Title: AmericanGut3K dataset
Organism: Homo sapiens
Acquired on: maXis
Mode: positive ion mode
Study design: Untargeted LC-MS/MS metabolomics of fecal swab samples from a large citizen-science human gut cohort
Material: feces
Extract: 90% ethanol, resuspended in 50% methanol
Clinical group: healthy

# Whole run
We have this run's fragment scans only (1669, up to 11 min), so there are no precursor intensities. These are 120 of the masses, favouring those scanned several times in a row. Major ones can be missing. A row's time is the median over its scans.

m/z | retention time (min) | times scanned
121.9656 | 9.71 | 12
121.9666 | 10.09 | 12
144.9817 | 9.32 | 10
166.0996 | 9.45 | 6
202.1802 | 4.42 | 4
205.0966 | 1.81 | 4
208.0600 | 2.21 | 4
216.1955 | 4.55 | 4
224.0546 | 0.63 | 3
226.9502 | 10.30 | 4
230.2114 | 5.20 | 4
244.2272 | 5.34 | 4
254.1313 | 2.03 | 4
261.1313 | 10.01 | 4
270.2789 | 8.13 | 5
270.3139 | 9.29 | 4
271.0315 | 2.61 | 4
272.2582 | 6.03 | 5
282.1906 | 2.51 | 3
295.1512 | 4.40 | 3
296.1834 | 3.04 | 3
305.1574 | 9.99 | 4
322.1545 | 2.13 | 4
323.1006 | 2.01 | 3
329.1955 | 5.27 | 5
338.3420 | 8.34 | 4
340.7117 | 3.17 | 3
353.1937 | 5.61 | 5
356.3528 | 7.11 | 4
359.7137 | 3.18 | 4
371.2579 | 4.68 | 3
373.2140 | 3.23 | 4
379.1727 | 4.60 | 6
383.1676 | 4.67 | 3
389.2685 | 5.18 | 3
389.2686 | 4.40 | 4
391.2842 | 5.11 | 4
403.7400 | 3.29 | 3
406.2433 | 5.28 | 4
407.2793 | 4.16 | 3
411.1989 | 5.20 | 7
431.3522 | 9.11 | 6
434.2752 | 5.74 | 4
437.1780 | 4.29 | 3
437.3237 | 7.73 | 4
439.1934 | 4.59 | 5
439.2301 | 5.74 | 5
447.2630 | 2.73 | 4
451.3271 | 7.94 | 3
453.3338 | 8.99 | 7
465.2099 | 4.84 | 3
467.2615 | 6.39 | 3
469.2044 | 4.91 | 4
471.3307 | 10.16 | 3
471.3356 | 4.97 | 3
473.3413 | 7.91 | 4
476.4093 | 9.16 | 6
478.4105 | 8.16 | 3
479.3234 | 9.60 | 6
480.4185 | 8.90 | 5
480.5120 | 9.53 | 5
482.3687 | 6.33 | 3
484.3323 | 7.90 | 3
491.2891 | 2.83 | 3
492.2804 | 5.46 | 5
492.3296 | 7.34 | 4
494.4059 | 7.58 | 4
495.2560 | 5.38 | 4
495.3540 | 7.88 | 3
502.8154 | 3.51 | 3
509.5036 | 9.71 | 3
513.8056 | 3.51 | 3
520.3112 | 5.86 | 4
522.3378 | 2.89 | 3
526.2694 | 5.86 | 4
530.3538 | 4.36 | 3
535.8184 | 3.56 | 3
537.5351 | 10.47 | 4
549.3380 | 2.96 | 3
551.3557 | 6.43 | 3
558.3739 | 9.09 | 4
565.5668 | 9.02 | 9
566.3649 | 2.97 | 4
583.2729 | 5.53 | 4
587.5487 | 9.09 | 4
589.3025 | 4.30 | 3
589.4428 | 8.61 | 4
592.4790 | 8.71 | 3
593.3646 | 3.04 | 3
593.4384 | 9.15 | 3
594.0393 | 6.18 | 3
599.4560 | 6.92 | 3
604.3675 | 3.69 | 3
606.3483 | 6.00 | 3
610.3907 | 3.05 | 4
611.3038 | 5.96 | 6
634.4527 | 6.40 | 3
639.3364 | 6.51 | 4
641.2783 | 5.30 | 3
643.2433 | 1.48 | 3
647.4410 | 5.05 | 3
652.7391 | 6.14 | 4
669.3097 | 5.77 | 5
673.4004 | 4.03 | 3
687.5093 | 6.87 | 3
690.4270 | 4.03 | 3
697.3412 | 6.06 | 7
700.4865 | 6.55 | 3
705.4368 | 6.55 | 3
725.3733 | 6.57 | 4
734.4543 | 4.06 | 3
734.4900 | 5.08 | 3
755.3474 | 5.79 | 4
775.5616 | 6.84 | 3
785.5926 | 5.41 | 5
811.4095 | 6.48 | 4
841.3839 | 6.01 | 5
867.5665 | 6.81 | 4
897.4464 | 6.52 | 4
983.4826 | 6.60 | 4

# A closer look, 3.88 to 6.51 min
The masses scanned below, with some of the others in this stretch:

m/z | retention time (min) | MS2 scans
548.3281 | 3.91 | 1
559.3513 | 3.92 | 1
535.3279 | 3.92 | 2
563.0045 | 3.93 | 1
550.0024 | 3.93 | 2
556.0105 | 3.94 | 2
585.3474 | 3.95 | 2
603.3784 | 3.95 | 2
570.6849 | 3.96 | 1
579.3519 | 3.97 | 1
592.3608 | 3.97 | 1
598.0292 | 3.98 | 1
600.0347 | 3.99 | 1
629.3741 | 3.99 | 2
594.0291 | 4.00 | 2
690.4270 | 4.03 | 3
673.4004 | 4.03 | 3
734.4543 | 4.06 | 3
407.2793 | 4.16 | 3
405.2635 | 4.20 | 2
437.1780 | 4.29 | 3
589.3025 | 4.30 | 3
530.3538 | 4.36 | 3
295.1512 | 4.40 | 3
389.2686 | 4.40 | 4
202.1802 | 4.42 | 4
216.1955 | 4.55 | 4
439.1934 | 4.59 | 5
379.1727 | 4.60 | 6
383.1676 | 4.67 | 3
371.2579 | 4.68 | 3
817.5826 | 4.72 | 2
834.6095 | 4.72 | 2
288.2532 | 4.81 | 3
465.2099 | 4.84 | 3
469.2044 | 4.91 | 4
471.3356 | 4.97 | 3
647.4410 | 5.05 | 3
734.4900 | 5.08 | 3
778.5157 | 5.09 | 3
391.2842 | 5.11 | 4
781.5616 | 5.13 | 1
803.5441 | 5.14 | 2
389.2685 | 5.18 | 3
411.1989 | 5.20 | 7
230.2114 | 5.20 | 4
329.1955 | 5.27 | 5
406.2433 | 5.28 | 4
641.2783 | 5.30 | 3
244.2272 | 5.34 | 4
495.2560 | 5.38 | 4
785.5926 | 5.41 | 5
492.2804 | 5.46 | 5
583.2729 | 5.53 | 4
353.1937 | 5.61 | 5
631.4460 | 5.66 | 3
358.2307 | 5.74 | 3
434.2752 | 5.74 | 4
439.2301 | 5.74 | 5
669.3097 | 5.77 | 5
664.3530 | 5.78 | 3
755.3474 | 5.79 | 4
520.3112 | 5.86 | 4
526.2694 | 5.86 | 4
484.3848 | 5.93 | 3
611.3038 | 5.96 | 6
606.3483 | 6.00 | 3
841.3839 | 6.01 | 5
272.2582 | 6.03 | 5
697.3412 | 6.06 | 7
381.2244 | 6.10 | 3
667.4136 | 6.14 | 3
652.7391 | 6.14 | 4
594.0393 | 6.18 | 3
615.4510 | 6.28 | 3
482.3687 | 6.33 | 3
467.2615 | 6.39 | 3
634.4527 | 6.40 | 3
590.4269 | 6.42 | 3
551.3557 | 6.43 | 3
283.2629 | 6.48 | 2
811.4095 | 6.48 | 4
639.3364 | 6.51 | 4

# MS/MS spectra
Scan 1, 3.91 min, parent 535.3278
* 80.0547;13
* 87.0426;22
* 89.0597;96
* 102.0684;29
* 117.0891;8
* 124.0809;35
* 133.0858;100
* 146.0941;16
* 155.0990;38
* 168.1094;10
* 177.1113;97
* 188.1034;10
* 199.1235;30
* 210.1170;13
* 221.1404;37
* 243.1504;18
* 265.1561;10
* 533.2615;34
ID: Best ion formula, uncertain: C30H47O8+. This scan alone may not settle the call. Confidence 0.83.

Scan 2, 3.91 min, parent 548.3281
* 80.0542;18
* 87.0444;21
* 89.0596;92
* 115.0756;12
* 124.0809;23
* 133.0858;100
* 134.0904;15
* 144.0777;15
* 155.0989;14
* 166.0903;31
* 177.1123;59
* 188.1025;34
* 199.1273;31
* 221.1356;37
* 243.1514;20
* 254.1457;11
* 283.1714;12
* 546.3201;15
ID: [M+NH4]+ of C23H46O13; best candidate, uncertain: O=C(O)CCOCCOCCOCCOCCOCCOCCOCCOCCOCCOCCO. This scan alone may not settle the call. Confidence 0.61.
Ranked candidates for C23H46O13 [M+NH4]+:
- O=C(O)CCOCCOCCOCCOCCOCCOCCOCCOCCOCCOCCO 0.61
- none of these 0.39
Assigned peaks:
- 133.0858 C6H13O3+
- 115.0756 C6H11O2+
- 89.0596 C4H9O2+
- 87.0444 C4H7O2+

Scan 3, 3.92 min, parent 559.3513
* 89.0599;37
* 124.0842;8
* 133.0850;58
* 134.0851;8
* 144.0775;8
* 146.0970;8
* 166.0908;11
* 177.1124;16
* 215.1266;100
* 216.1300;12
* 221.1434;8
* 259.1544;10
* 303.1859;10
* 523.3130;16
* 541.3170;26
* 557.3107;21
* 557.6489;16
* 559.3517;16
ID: Fragments with one fitting formula: 146.0970 C10H12N+, 89.0599 C4H9O2+. Possible markers: 89.0599 (polyethylene glycol unit).

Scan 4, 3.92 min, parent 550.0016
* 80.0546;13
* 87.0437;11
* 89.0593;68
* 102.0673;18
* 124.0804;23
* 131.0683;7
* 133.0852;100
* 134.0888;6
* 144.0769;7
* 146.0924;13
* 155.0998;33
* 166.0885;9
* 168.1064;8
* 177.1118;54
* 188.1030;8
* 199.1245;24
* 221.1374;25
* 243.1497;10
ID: Fragments with one fitting formula: 89.0593 C4H9O2+, 87.0437 C4H7O2+. Possible markers: 89.0593 (polyethylene glycol unit).

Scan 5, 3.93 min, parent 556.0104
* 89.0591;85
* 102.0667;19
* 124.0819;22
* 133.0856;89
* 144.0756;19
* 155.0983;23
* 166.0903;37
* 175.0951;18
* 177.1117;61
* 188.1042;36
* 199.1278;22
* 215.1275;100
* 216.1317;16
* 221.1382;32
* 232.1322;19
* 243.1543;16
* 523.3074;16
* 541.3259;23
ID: Fragments with one fitting formula: 144.0756 C5H10N3O2+, 89.0591 C4H9O2+. Possible markers: 89.0591 (polyethylene glycol unit).

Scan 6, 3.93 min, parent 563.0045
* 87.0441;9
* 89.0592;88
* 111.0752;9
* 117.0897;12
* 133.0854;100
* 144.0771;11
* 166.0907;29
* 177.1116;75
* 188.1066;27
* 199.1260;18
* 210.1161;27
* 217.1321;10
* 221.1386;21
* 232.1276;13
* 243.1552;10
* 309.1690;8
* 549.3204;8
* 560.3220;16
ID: Fragments with one fitting formula: 89.0592 C4H9O2+, 87.0441 C4H7O2+. Possible markers: 89.0592 (polyethylene glycol unit).

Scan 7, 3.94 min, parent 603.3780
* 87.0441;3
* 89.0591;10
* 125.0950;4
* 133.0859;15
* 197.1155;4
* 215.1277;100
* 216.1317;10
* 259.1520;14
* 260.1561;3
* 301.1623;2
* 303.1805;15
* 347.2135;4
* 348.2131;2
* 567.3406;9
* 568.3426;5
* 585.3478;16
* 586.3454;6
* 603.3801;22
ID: Fragments with one fitting formula: 133.0859 C6H13O3+, 89.0591 C4H9O2+.

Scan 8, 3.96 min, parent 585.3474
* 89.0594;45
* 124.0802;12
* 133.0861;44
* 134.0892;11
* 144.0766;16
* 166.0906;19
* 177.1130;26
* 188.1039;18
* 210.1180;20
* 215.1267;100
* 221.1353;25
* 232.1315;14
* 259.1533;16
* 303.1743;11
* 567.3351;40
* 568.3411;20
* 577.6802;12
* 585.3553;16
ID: Likely formula C27H52O13 ([M+H]+, ion C27H53O13+). Confidence 0.77.
Ranked candidates for C27H52O13 [M+H]+:
- O=C(O)CCCCCCCC(=O)OCCOCCOCCOCCOCCOCCOCCOCCOCCO (in silico) 0.10
- C#CCOCCOCCOCCOCCOCCOCCOCCOCCOCCOCCOCCOCCO 0.06
- none of these 0.84
Assigned peaks:
- 567.3351 C27H51O12+ loss of H2O
- 303.1743 C22H23O+
- 259.1533 C13H23O5+
- 215.1267 C11H19O4+
- 133.0861 C6H13O3+
- 89.0594 C4H9O2+

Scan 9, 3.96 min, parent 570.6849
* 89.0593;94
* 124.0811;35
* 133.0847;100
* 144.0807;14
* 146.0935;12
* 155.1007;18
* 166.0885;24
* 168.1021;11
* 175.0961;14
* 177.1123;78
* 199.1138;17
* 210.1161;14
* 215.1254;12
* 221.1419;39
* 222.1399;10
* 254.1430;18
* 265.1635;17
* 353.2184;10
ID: Fragments with one fitting formula: 144.0807 C10H10N+, 89.0593 C4H9O2+. Possible markers: 89.0593 (polyethylene glycol unit).

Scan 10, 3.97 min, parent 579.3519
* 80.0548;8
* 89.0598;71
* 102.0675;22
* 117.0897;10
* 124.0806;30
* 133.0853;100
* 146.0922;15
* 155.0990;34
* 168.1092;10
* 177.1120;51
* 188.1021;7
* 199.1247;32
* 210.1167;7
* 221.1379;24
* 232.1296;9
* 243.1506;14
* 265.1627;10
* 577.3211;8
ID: Best ion formula, uncertain: C32H51O9+. This scan alone may not settle the call. Confidence 0.86.
Assigned peaks:
- 265.1627 C12H25O6+
- 117.0897 C6H13O2+

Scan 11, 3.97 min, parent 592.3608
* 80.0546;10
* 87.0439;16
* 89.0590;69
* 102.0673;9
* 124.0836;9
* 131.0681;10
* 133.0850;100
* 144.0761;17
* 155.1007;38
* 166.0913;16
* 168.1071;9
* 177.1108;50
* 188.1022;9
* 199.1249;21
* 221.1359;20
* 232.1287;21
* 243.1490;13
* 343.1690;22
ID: Fragments with one fitting formula: 144.0761 C5H10N3O2+, 89.0590 C4H9O2+, 87.0439 C4H7O2+. Possible markers: 89.0590 (polyethylene glycol unit).

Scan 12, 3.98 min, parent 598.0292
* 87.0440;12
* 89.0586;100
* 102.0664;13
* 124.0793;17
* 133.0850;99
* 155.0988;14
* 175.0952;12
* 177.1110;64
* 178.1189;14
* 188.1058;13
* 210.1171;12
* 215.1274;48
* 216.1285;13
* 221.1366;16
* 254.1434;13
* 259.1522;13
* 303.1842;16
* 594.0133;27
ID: Fragments with one fitting formula: 89.0586 C4H9O2+, 87.0440 C4H7O2+. Possible markers: 89.0586 (polyethylene glycol unit).

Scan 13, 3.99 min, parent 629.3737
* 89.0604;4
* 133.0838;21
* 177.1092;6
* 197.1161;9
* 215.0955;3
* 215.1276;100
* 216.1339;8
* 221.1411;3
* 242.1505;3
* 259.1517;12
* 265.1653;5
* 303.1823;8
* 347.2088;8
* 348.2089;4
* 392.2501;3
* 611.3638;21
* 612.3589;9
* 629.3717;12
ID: Best ion formula, uncertain: C29H57O14+. This scan alone may not settle the call. Confidence 0.81.
Ranked candidates for C29H56O14 [M+H]+:
- C#CCOCCOCCOCCOCCOCCOCCOCCOCCOCCOCCOCCOCCOCCO 0.31
- none of these 0.69
Assigned peaks:
- 629.3717 C29H57O14+ precursor
- 611.3638 C29H55O13+ loss of H2O
- 265.1653 C12H25O6+
- 215.1276 C11H19O4+
- 197.1161 C11H17O3+

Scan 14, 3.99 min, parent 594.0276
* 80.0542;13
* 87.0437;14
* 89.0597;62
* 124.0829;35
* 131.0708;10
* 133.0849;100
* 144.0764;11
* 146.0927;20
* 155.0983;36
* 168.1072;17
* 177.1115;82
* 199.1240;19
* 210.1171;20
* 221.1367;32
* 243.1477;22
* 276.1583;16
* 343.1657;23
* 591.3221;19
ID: Fragments with one fitting formula: 131.0708 C6H11O3+, 89.0597 C4H9O2+, 87.0437 C4H7O2+. Possible markers: 89.0597 (polyethylene glycol unit).

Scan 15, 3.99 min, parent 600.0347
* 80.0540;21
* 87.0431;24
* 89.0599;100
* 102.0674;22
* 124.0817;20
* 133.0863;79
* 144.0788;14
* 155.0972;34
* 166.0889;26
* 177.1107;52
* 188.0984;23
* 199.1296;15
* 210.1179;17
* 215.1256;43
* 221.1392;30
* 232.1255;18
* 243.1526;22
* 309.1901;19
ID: Fragments with one fitting formula: 133.0863 C6H13O3+, 89.0599 C4H9O2+, 87.0431 C4H7O2+. Possible markers: 133.0863 (polyethylene glycol unit), 89.0599 (polyethylene glycol unit).

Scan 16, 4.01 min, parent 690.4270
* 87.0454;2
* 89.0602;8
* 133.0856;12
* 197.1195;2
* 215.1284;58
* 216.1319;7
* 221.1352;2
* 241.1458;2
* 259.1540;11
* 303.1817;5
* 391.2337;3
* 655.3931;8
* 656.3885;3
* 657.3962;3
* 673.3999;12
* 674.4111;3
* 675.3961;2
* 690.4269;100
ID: Likely formula C31H60O15 ([M+NH4]+, ion C31H64NO15+). Confidence 0.92.
Ranked candidates for C31H60O15 [M+NH4]+:
- O=C(O)CCCCCCCC(=O)OCCOCCOCCOCCOCCOCCOCCOCCOCCOCCOCCO (in silico) 0.19
- none of these 0.81
Assigned peaks:
- 690.4269 C31H64NO15+ precursor
- 673.3999 C31H61O15+ loss of NH3
- 259.1540 C13H23O5+
- 215.1284 C11H19O4+
- 133.0856 C6H13O3+
- 89.0602 C4H9O2+

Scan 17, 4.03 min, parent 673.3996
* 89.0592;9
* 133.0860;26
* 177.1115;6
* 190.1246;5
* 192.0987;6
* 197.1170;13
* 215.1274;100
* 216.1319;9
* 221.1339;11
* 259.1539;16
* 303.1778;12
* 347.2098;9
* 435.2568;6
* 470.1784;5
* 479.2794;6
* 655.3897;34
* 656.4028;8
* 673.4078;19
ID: Comes out with scan 16, and together they fit one molecule, C31H60O15, as [M+NH4]+ there and [M+H]+ here. So this ion is probably C31H61O15+.
Ranked candidates for C31H60O15 [M+H]+:
- O=C(O)CCCCCCCC(=O)OCCOCCOCCOCCOCCOCCOCCOCCOCCOCCOCCO (in silico) 0.22
- none of these 0.78
Assigned peaks:
- 655.3897 C31H59O14+ loss of H2O
- 435.2568 C21H39O9+
- 303.1778 C15H27O6+
- 259.1539 C13H23O5+
- 215.1274 C11H19O4+
- 197.1170 C11H17O3+
- 133.0860 C6H13O3+
- 89.0592 C4H9O2+

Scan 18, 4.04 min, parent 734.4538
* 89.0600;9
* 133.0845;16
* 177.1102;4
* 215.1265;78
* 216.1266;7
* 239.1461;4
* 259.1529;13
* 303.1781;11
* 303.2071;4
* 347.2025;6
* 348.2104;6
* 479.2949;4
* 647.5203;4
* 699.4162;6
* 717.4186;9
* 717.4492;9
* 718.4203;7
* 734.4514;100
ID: Likely formula C33H64O16 ([M+NH4]+, ion C33H68NO16+). Confidence 0.90.
Ranked candidates for C33H64O16 [M+NH4]+:
- O=C(O)CCCCCCCC(=O)OCCOCCOCCOCCOCCOCCOCCOCCOCCOCCOCCOCCO (in silico) 0.19
- none of these 0.81
Assigned peaks:
- 734.4514 C33H68NO16+ precursor
- 718.4203 C32H64NO16+ loss of CH4
- 699.4162 C33H63O15+ loss of H2O + NH3
- 303.1781 C15H27O6+
- 259.1529 C13H23O5+
- 215.1265 C11H19O4+
- 89.0600 C4H9O2+

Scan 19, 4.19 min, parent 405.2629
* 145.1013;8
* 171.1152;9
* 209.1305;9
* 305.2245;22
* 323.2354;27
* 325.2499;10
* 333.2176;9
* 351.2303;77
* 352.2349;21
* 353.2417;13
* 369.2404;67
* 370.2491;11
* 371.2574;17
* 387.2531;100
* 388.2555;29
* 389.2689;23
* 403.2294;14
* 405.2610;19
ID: C24H36O5, [M+H]+: 3a-7,12-diketo-cholanic-acid or an isomer (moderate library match). CC(CCC(=O)O)C1CCC2C3C(=O)CC4CC(O)CCC4(C)C3CC(=O)C12C.
Assigned peaks:
- 405.2610 C24H37O5+ precursor
- 387.2531 C24H35O4+ loss of H2O
- 370.2491 C24H34O3+•
- 369.2404 C24H33O3+ loss of 2 H2O
- 351.2303 C24H31O2+ loss of 3 H2O
- 325.2499 C23H33O+ loss of CH4O4
- 323.2354 C23H31O+
- 305.2245 C23H29+

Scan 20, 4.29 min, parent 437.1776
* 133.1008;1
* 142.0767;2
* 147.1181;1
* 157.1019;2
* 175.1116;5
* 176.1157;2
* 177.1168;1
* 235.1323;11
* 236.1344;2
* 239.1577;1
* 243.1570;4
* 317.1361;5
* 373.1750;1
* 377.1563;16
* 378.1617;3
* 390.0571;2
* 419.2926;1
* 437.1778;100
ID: The ion is C20H30NaO9+. Confidence 0.94.
Assigned peaks:
- 437.1778 C20H30NaO9+ precursor
- 377.1563 C18H26NaO7+ loss of C2H4O2
- 235.1323 C14H19O3+
- 175.1116 C12H15O+
- 142.0767 C11H10+•
- 133.1008 C10H13+

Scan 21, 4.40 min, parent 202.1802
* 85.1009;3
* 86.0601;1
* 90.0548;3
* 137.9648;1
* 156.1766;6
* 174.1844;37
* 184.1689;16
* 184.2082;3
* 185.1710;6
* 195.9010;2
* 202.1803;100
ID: Likely formula C11H23NO2 ([M+H]+, ion C11H24NO2+). Confidence 0.94.
Ranked candidates for C11H23NO2 [M+H]+:
- CCCCCCCCN(C=O)CCO (in silico) 0.18
- none of these 0.82
Assigned peaks:
- 202.1803 C11H24NO2+ precursor
- 184.1689 C11H22NO+ loss of H2O
- 174.1844 C10H24NO+ loss of CO
- 90.0548 C3H8NO2+ loss of C8H16
- 85.1009 C6H13+ loss of C5H11NO2

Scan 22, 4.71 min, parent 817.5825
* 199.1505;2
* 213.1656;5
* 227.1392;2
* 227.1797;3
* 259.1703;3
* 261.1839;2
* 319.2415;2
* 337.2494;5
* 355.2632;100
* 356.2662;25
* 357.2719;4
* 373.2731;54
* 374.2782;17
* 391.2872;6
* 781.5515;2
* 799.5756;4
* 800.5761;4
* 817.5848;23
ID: The ion is C48H81O10+. Confidence 1.00.
Assigned peaks:
- 817.5848 C48H81O10+ precursor
- 373.2731 C24H37O3+
- 355.2632 C24H35O2+

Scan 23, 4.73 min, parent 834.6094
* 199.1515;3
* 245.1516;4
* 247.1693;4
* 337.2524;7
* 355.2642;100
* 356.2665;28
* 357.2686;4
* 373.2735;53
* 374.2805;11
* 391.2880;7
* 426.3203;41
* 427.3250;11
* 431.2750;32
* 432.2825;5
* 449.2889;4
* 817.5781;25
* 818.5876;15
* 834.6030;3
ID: The ion is C48H84NO10+. Confidence 0.97.
Assigned peaks:
- 834.6030 C48H84NO10+ precursor
- 818.5876 C48H82O10+•
- 817.5781 C48H81O10+ loss of NH3
- 449.2889 C26H41O6+
- 431.2750 C33H35+
- 426.3203 C24H44NO5+
- 374.2805 C24H38O3+•
- 373.2735 C24H37O3+
- 355.2642 C24H35O2+
- 337.2524 C24H33O+
- 247.1693 C16H23O2+
- 245.1516 C16H21O2+

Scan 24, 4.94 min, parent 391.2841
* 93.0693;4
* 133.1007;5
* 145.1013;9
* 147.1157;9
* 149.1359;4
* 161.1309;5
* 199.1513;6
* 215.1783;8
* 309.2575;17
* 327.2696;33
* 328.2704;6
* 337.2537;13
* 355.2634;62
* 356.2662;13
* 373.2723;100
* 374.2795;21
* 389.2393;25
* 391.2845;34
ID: C24H38O4, [M+H]+: 12-Ketolithocholic acid or an isomer (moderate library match). CC(CCC(=O)O)C1CCC2C3CCC4CC(O)CCC4(C)C3CC(=O)C12C The spectrum does not separate it from 3a,7k-chenodeoxy-cholic-acid (CC(CCC(=O)O)C1CCC2C3C(=O)CC4CC(O)CCC4(C)C3CCC12C).
Assigned peaks:
- 391.2845 C24H39O4+ precursor
- 374.2795 C24H38O3+•
- 373.2723 C24H37O3+ loss of H2O
- 355.2634 C24H35O2+ loss of 2 H2O
- 337.2537 C24H33O+ loss of 3 H2O
- 327.2696 C23H35O+ loss of CH2O2 + H2O
- 309.2575 C23H33+
- 215.1783 C16H23+ loss of C8H16O4
- 145.1013 C11H13+

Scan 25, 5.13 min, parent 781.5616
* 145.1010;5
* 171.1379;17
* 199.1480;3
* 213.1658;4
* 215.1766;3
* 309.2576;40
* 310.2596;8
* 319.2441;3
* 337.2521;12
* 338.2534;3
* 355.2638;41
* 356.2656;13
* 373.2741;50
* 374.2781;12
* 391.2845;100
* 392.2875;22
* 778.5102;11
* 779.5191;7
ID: Elutes with scan 24, and together they fit one molecule, C24H38O4, as [M+H]+ there and [2M+H]+ here. The ion is then C48H77O8+.
Assigned peaks:
- 391.2845 C24H39O4+
- 373.2741 C24H37O3+
- 355.2638 C24H35O2+
- 337.2521 C24H33O+
- 309.2576 C23H33+
- 171.1379 C10H19O2+
- 145.1010 C11H13+

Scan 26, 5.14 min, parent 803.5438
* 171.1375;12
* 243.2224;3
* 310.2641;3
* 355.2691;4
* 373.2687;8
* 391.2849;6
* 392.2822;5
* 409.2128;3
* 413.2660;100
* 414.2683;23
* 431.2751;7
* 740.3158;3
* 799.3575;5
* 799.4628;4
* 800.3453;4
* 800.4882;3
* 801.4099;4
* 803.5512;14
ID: This mass peaks at the same time as that of scan 24, and the two masses fit one molecule, C24H38O4, as [M+H]+ there and [2M+Na]+ here. That would make the ion C48H76NaO8+.
Assigned peaks:
- 391.2849 C24H39O4+
- 373.2687 C22H38NaO3+
- 171.1375 C10H19O2+

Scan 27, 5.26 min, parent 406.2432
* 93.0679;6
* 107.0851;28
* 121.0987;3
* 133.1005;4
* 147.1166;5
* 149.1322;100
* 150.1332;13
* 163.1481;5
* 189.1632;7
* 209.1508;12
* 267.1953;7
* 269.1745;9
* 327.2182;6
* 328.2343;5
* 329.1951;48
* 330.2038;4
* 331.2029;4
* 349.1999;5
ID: Likely formula C19H32O8 ([M+NH4]+, ion C19H36NO8+). Confidence 0.96. Class: Carboxylic acids and derivatives.
Assigned peaks:
- 329.1951 C17H29O6+ loss of C2H7NO2
- 269.1745 C15H25O4+ loss of C4H11NO4
- 267.1953 C16H27O3+ loss of C3H9NO5
- 189.1632 C14H21+
- 163.1481 C12H19+
- 149.1322 C11H17+
- 147.1166 C11H15+
- 133.1005 C10H13+
- 107.0851 C8H11+

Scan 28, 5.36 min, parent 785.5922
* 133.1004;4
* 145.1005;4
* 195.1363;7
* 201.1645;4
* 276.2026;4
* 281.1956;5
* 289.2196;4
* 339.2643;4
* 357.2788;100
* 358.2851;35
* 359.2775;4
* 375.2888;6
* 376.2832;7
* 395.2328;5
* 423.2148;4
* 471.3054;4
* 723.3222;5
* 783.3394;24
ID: The ion is C48H81O8+. Confidence 1.00.
Assigned peaks:
- 423.2148 C26H31O5+
- 375.2888 C24H39O3+
- 359.2775 C20H39O5+
- 357.2788 C24H37O2+
- 281.1956 C13H29O6+
- 201.1645 C15H21+
- 195.1363 C12H19O2+

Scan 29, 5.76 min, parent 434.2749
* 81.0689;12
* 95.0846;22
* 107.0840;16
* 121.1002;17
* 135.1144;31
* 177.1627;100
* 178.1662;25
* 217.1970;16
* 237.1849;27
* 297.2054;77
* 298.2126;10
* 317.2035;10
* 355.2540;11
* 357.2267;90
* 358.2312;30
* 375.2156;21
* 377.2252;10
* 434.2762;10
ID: Likely formula C21H36O8 ([M+NH4]+, ion C21H40NO8+). Confidence 0.96.
Ranked candidates for C21H36O8 [M+NH4]+:
- [7-acetyloxy-4,4-bis(3-acetyloxypropyl)heptyl] acetate, CC(=O)OCCCC(CCCOC(C)=O)(CCCOC(C)=O)CCCOC(C)=O 0.07
- [(2S,3S,4R)-2,3,4-triacetyloxytridecyl] acetate, CCCCCCCCCC(OC(C)=O)C(OC(C)=O)C(COC(C)=O)OC(C)=O 0.05
- none of these 0.88
Assigned peaks:
- 434.2762 C21H40NO8+ precursor
- 357.2267 C19H33O6+ loss of C2H7NO2
- 297.2054 C17H29O4+ loss of C4H11NO4
- 237.1849 C15H25O2+ loss of C6H15NO6
- 177.1627 C13H21+
- 121.1002 C9H13+
- 95.0846 C7H11+
- 81.0689 C6H9+

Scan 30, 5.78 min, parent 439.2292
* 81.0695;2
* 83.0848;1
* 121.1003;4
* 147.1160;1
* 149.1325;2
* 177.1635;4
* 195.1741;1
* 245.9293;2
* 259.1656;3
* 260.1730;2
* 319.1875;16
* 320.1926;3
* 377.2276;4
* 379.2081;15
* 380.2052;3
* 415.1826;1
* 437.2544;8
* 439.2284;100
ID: Elutes with scan 29, and together they fit one molecule, C21H36O8, as [M+NH4]+ there and [M+Na]+ here. That would make the ion C21H36NaO8+.
Assigned peaks:
- 439.2284 C21H36NaO8+ precursor
- 379.2081 C19H32NaO6+ loss of C2H4O2
- 377.2276 C20H34NaO5+ loss of CH2O3
- 319.1875 C17H28NaO4+ loss of C4H8O4
- 259.1656 C15H24NaO2+ loss of C6H12O6
- 195.1741 C13H23O+
- 177.1635 C13H21+
- 149.1325 C11H17+
- 147.1160 C11H15+
- 121.1003 C9H13+
- 83.0848 C6H11+
- 81.0695 C6H9+

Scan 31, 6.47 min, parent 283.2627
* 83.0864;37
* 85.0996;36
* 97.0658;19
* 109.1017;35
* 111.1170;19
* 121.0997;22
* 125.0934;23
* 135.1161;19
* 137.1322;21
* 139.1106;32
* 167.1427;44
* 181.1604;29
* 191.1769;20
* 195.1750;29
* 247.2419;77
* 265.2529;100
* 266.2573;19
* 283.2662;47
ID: The ion is C18H35O2+. Confidence 1.00.
Assigned peaks:
- 265.2529 C18H33O+ loss of H2O
- 247.2419 C18H31+ loss of 2 H2O
- 195.1750 C13H23O+ loss of C5H12O
- 167.1427 C11H19O+ loss of C7H16O
- 139.1106 C9H15O+ loss of C9H20O
- 137.1322 C10H17+ loss of C8H18O2
- 135.1161 C10H15+
- 111.1170 C8H15+ loss of C10H20O2
- 109.1017 C8H13+ loss of C10H22O2

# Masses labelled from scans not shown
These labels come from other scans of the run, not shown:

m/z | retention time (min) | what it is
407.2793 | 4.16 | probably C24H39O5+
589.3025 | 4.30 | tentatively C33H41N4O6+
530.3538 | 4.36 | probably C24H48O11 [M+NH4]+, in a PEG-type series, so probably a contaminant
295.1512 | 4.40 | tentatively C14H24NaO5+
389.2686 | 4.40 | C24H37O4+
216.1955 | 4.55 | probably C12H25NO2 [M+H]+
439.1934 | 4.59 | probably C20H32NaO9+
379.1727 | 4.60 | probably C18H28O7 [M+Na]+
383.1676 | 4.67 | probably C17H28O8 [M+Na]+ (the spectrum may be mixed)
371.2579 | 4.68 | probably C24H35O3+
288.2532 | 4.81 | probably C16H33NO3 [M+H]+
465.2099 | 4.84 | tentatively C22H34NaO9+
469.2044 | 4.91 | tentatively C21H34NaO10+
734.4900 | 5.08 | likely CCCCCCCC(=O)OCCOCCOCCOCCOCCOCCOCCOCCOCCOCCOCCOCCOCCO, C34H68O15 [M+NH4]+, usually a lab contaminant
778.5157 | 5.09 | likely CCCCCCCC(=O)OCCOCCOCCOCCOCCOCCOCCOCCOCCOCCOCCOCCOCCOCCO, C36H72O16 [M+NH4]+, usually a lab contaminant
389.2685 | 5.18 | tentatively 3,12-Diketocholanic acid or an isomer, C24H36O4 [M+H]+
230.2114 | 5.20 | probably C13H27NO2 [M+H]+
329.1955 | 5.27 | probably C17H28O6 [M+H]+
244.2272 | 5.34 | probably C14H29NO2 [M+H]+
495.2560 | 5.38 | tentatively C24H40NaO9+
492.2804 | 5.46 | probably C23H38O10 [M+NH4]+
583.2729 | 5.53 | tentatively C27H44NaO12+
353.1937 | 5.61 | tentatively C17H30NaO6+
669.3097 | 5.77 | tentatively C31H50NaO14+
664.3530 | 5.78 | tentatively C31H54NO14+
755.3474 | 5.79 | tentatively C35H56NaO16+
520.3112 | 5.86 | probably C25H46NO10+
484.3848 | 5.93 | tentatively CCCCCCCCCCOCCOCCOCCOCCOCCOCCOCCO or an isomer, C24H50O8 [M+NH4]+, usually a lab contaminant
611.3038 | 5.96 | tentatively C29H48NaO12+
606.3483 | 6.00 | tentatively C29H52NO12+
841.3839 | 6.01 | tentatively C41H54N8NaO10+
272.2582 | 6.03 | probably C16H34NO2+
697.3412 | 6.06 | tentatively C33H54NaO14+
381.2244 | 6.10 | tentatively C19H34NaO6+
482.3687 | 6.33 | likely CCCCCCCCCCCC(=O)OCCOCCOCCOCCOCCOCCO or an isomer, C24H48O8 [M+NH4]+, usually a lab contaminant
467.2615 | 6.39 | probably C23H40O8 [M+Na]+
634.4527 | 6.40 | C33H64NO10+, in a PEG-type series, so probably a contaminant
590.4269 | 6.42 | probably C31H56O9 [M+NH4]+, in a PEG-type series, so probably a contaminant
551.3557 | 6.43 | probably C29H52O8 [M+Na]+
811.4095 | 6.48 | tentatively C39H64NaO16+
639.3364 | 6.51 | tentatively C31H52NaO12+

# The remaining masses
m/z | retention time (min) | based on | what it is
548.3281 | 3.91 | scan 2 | tentatively O=C(O)CCOCCOCCOCCOCCOCCOCCOCCOCCOCCOCCO, C23H46O13 [M+NH4]+, usually a lab contaminant
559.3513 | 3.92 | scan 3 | unknown
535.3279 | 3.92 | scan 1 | tentatively C30H47O8+, in a PEG-type series, so probably a contaminant
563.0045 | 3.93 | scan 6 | unknown
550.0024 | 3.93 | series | probably a PEG-type polymer or detergent, one of a series with steps of C2H4O
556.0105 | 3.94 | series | probably a PEG-type polymer or detergent, one of a series with steps of C2H4O
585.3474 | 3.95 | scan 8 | probably C27H52O13 [M+H]+
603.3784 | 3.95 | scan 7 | unknown
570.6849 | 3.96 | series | probably a PEG-type polymer or detergent, one of a series with steps of C2H4O
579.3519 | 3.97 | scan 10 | tentatively C32H51O9+, in a PEG-type series, so probably a contaminant
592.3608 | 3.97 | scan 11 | unknown
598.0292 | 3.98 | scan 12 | unknown
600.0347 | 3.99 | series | probably a PEG-type polymer or detergent, one of a series with steps of C2H4O
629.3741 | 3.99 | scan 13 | tentatively C29H57O14+
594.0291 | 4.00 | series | probably a PEG-type polymer or detergent, one of a series with steps of C2H4O
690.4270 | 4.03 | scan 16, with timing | probably [M+NH4]+ of the molecule that gives 673.4004 (C31H60O15)
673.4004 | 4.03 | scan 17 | probably C31H60O15 [M+H]+
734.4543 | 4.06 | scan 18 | probably C33H64O16 [M+NH4]+
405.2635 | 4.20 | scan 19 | tentatively 3a-7,12-diketo-cholanic-acid or an isomer, C24H36O5 [M+H]+
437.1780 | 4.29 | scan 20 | C20H30NaO9+
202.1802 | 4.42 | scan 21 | probably C11H23NO2 [M+H]+
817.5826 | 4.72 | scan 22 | C48H81O10+
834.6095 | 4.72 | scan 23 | C48H84NO10+
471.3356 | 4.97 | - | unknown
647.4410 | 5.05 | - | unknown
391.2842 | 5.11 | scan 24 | tentatively 12-Ketolithocholic acid or an isomer, C24H38O4 [M+H]+
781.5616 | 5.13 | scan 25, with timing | probably [2M+H]+ of the molecule that gives 391.2842 (tentatively 12-Ketolithocholic acid or an isomer)
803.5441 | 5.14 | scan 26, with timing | probably [2M+Na]+ of the molecule that gives 391.2842 (tentatively 12-Ketolithocholic acid or an isomer)
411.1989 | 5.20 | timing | probably [M+Na]+ of the molecule that gives 406.2433 (C19H32O8)
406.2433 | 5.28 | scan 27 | probably C19H32O8 [M+NH4]+
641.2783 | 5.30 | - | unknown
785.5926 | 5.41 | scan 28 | C48H81O8+
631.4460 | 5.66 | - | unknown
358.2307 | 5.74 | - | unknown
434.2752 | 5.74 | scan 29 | probably C21H36O8 [M+NH4]+
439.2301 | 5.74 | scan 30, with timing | probably [M+Na]+ of the molecule that gives 434.2752 (C21H36O8)
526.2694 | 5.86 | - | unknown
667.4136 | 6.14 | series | probably a PEG-type polymer or detergent, one of a series with steps of C2H4O
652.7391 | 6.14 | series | probably a PEG-type polymer or detergent, one of a series with steps of C2H4O
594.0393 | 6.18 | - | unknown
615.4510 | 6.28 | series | probably a PEG-type polymer or detergent, one of a series with steps of C2H4O
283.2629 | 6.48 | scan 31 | C18H35O2+

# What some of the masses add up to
- At 4.03 min, 2 masses probably come from one molecule, C31H60O15: 673.4004 [M+H]+ and 690.4270 [M+NH4]+.
- At 5.11 min, 3 masses probably come from one molecule, tentatively 12-Ketolithocholic acid or an isomer (C24H38O4): 391.2842 [M+H]+, 781.5616 [2M+H]+ and 803.5441 [2M+Na]+.
- At 5.28 min, 2 masses probably come from one molecule, C19H32O8: 406.2433 [M+NH4]+ and 411.1989 [M+Na]+.
- At 5.74 min, 2 masses probably come from one molecule, C21H36O8: 434.2752 [M+NH4]+ and 439.2301 [M+Na]+.